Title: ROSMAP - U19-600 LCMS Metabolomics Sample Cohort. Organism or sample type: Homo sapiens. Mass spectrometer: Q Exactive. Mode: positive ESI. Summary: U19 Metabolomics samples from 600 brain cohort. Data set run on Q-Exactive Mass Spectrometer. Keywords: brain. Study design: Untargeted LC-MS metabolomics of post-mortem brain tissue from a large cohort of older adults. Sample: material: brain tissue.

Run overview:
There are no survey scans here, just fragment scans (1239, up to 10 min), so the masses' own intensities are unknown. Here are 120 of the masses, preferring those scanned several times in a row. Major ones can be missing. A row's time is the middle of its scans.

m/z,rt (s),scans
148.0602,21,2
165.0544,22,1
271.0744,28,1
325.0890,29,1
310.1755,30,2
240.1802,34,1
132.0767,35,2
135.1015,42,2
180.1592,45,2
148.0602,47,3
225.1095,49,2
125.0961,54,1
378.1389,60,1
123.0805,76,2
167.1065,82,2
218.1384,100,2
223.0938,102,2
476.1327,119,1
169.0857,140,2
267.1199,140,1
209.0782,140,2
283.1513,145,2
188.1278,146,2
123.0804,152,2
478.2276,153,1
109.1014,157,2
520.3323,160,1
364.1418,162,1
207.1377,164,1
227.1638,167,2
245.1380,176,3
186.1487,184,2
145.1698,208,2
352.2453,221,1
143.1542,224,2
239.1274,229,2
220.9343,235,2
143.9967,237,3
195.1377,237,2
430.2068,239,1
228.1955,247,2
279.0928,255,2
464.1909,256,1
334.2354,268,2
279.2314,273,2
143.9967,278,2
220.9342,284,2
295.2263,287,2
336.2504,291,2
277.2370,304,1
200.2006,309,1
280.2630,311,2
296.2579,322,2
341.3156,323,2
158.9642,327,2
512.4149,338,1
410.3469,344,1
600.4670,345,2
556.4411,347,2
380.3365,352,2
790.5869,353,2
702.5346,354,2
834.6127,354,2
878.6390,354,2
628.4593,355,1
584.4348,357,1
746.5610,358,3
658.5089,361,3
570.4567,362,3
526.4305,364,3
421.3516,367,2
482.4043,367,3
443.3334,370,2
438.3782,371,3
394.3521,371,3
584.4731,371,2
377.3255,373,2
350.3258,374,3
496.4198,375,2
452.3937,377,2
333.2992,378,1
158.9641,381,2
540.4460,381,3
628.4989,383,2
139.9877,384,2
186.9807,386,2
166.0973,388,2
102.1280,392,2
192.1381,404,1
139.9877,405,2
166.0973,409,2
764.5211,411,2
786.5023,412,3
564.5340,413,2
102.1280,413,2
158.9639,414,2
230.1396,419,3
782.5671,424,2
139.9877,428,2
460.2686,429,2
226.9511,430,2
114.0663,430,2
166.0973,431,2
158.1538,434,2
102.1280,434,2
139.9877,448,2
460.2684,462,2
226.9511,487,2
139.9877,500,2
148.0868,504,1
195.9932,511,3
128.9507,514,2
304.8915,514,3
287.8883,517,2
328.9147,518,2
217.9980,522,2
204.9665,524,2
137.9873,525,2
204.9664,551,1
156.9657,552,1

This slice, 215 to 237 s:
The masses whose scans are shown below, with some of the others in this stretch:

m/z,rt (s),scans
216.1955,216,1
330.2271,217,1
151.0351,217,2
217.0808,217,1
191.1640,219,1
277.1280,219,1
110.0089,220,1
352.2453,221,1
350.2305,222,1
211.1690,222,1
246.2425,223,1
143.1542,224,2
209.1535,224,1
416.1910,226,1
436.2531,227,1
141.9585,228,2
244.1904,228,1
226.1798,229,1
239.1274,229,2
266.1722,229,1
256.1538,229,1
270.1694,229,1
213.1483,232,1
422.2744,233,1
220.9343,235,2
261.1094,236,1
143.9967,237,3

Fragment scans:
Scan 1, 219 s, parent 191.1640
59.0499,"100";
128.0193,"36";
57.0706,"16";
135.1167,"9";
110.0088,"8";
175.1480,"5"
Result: C10H23O3+; most likely C10H22O3 as [M+H]+. No structure assigned. Estimated probability 0.90. Likely class: Organooxygen compounds.
Chance of each structure for C10H22O3 [M+H]+: 1-(1-butoxypropan-2-yloxy)propan-2-ol, CCCCOCC(C)OCC(C)O, p=0.27; 2-(2-butoxypropoxy)propan-1-ol, CCCCOC(C)COC(C)CO, p=0.05; 3-(3-butoxypropoxy)propan-1-ol, CCCCOCCCOCCCO (in silico), p=0.03; 1-(2-butoxypropoxy)propan-2-ol, CCCCOC(C)COCC(C)O, p=0.03; none of these, p=0.62
Annotated peaks: 59.0499: C3H7O+; 57.0706: C4H9+

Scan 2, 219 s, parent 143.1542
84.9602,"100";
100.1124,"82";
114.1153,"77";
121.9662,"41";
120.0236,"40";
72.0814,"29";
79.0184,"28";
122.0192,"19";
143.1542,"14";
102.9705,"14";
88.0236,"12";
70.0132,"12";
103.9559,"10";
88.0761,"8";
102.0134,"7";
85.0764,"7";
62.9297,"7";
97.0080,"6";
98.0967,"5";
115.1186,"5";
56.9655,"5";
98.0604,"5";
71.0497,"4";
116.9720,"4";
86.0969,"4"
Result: C8H19N2+; most likely C8H18N2 as [M+H]+. No structure assigned. Much of the strong signal is not assigned to this ion.

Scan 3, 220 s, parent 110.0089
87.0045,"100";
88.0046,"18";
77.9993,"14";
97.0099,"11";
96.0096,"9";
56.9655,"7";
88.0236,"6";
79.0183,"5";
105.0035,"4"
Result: Reads as magnesium adduct ion (MgC3H4NO2+). Estimated probability 0.94.

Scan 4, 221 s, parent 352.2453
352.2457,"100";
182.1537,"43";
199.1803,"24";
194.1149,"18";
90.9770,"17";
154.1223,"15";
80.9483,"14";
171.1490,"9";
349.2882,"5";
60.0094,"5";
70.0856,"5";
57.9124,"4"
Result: Tentative composition C18H35NNaO4+. Another ion of the same compound would help confirm this.

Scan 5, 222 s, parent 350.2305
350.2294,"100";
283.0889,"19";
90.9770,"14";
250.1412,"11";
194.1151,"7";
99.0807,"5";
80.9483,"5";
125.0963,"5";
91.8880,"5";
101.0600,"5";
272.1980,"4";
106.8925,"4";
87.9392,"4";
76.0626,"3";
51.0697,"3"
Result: Tentative composition C18H33NNaO4+. A better scan would help confirm this.

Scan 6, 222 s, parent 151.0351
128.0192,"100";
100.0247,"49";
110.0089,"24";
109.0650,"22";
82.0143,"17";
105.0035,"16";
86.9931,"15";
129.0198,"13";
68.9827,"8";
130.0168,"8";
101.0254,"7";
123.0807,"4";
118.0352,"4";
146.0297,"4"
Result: Reads as magnesium adduct ion (MgC5H7N2O2+). Estimated probability 0.79.

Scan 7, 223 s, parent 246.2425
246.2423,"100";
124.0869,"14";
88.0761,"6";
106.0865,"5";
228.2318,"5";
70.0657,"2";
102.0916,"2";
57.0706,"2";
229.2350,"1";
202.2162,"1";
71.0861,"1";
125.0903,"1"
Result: The ion is C14H32NO2+. Estimated probability 1.00. Likely class: Fatty Acyls.
Annotated peaks: 246.2423: precursor; 228.2318: C14H30NO+; 202.2162: C12H28NO+; 71.0861: C5H11+; 57.0706: C4H9+

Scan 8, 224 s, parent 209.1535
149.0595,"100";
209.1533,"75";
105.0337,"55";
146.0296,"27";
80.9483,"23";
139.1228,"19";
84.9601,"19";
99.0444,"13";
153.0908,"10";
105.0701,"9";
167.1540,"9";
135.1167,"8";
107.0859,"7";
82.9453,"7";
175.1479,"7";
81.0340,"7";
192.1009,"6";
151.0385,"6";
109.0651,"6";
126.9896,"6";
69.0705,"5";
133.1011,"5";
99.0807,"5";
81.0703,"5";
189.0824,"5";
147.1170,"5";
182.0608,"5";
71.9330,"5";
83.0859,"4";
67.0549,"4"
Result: Tentative composition C13H21O2+. Much of the strong signal is not assigned to this ion.

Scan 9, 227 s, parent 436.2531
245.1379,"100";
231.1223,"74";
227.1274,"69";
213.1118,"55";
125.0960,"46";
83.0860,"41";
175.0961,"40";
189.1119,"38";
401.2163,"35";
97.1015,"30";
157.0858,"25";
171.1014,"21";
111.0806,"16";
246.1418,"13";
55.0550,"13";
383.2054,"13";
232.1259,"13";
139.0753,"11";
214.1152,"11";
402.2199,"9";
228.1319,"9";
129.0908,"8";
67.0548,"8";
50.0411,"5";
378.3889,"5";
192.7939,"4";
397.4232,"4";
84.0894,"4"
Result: Tentative composition C20H38NO9+.
Annotated peaks: 245.1379: C12H21O5+; 231.1223: C11H19O5+; 227.1274: C12H19O4+; 213.1118: C11H17O4+; 189.1119: C9H17O4+; 175.0961: C8H15O4+; 171.1014: C9H15O3+; 157.0858: C8H13O3+; 139.0753: C8H11O2+; 129.0908: C7H13O2+; 125.0960: C8H13O+; 111.0806: C7H11O+; 97.1015: C7H13+; 83.0860: C6H11+; 67.0548: C5H7+; 55.0550: C4H7+

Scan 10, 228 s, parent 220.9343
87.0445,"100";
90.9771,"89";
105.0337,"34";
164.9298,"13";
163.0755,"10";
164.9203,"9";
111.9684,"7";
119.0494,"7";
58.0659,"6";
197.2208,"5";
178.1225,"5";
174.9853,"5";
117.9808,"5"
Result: Reads as inorganic or metal-containing ion. A better scan would help confirm this. Estimated probability 0.78.

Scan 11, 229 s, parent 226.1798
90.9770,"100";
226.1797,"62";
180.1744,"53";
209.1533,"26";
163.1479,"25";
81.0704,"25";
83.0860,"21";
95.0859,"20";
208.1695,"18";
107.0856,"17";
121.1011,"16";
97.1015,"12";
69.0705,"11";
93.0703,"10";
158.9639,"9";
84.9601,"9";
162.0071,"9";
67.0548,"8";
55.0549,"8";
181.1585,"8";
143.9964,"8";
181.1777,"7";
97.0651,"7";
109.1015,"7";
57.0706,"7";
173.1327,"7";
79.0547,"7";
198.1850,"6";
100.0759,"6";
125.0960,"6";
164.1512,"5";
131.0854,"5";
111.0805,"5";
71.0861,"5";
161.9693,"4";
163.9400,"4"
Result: Tentative composition C13H24NO2+. Estimated probability 0.88.
Annotated peaks: 226.1797: precursor; 209.1533: C13H21O2+; 208.1695: C13H22NO+; 198.1850: C12H24NO+; 181.1585: C12H21O+; 180.1744: C12H22N+; 173.1327: C13H17+; 163.1479: C12H19+; 131.0854: C10H11+; 125.0960: C8H13O+; 121.1011: C9H13+; 111.0805: C7H11O+; 109.1015: C8H13+; 107.0856: C8H11+; 100.0759: C5H10NO+; 97.1015: C7H13+; 97.0651: C6H9O+; 95.0859: C7H11+; 93.0703: C7H9+; 83.0860: C6H11+; 81.0704: C6H9+; 79.0547: C6H7+; 71.0861: C5H11+; 69.0705: C5H9+; 67.0548: C5H7+; 57.0706: C4H9+; 55.0549: C4H7+

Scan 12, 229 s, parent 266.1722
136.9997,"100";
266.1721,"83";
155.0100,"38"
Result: The ion is C13H25NNaO3+. Another ion of the same compound would help confirm this.

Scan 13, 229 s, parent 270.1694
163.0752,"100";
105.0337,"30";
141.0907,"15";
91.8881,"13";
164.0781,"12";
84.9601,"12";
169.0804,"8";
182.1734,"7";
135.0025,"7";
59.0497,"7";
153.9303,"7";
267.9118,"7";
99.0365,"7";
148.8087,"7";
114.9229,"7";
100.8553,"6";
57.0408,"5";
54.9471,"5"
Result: Tentative composition C14H24NO4+. A better scan would help confirm this. Much of the strong signal is not assigned to this ion.

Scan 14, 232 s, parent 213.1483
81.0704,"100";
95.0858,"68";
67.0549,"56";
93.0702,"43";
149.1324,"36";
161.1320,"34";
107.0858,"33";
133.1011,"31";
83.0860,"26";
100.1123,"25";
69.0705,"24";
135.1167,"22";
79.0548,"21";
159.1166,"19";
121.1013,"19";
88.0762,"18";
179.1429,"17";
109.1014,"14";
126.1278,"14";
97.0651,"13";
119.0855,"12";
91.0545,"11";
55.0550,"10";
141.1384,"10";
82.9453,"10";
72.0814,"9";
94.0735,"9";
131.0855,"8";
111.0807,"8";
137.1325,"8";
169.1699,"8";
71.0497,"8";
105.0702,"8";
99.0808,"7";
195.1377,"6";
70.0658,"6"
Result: C12H21O3+; most likely C12H20O3 as [M+H]+. No structure assigned. Estimated probability 0.81.
Annotated peaks: 195.1377: C12H19O2+; 159.1166: C12H15+; 149.1324: C11H17+; 137.1325: C10H17+; 135.1167: C10H15+; 133.1011: C10H13+; 131.0855: C10H11+; 121.1013: C9H13+; 119.0855: C9H11+; 111.0807: C7H11O+; 109.1014: C8H13+; 107.0858: C8H11+; 105.0702: C8H9+; 99.0808: C6H11O+; 97.0651: C6H9O+; 95.0858: C7H11+; 93.0702: C7H9+; 91.0545: C7H7+; 83.0860: C6H11+; 81.0704: C6H9+; 79.0548: C6H7+; 71.0497: C4H7O+; 69.0705: C5H9+; 67.0549: C5H7+; 55.0550: C4H7+

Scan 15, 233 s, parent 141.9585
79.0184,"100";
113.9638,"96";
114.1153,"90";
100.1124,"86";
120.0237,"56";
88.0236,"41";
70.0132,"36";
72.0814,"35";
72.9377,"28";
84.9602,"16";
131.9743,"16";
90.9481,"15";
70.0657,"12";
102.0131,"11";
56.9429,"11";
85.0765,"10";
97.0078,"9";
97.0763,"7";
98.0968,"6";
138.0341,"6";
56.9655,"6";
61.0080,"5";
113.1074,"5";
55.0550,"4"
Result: Reads as iron adduct ion (FeC3H4NO2+). A better scan would help confirm this. Estimated probability 0.95.

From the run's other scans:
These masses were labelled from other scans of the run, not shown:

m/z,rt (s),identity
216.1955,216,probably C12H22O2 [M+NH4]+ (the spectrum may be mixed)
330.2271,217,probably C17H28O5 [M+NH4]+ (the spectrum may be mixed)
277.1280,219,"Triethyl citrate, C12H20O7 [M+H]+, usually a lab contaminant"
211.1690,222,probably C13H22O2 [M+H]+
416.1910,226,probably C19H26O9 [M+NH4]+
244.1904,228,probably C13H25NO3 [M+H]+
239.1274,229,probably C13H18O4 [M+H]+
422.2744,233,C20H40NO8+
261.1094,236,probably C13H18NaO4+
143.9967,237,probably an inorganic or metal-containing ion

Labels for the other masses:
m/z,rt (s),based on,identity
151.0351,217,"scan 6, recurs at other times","probably a magnesium adduct ion (perhaps background, or a peak's tail)"
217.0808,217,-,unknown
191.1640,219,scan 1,probably C10H22O3 [M+H]+
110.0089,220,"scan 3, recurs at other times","probably a magnesium adduct ion (perhaps background, or a peak's tail)"
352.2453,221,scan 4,tentatively C18H35NNaO4+
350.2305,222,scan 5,tentatively C18H33NNaO4+
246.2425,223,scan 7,C14H32NO2+
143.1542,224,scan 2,probably C8H18N2 [M+H]+ (the spectrum may be mixed)
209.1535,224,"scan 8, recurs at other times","tentatively C13H21O2+ (the spectrum may be mixed) (perhaps background, or a peak's tail)"
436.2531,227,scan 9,tentatively C20H38NO9+
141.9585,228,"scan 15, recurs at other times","probably an iron adduct ion (perhaps background, or a peak's tail)"
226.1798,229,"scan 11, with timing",probably [M+H-H2O]+ of the molecule that gives 244.1904 (C13H25NO3)
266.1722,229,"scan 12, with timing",probably [M+Na]+ of the molecule that gives 244.1904 (C13H25NO3)
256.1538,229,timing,probably [M+NH4]+ of the molecule that gives 239.1274 (C13H18O4)
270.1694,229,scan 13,tentatively C14H24NO4+ (the spectrum may be mixed)
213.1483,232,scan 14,probably C12H20O3 [M+H]+
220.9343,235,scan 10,probably an inorganic or metal-containing ion

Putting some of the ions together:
- At 228 s, 3 masses probably come from one molecule, C13H25NO3: 244.1904 [M+H]+, 266.1722 [M+Na]+ and 226.1798 [M+H-H2O]+.
- At 229 s, 2 masses probably come from one molecule, C13H18O4: 239.1274 [M+H]+ and 256.1538 [M+NH4]+.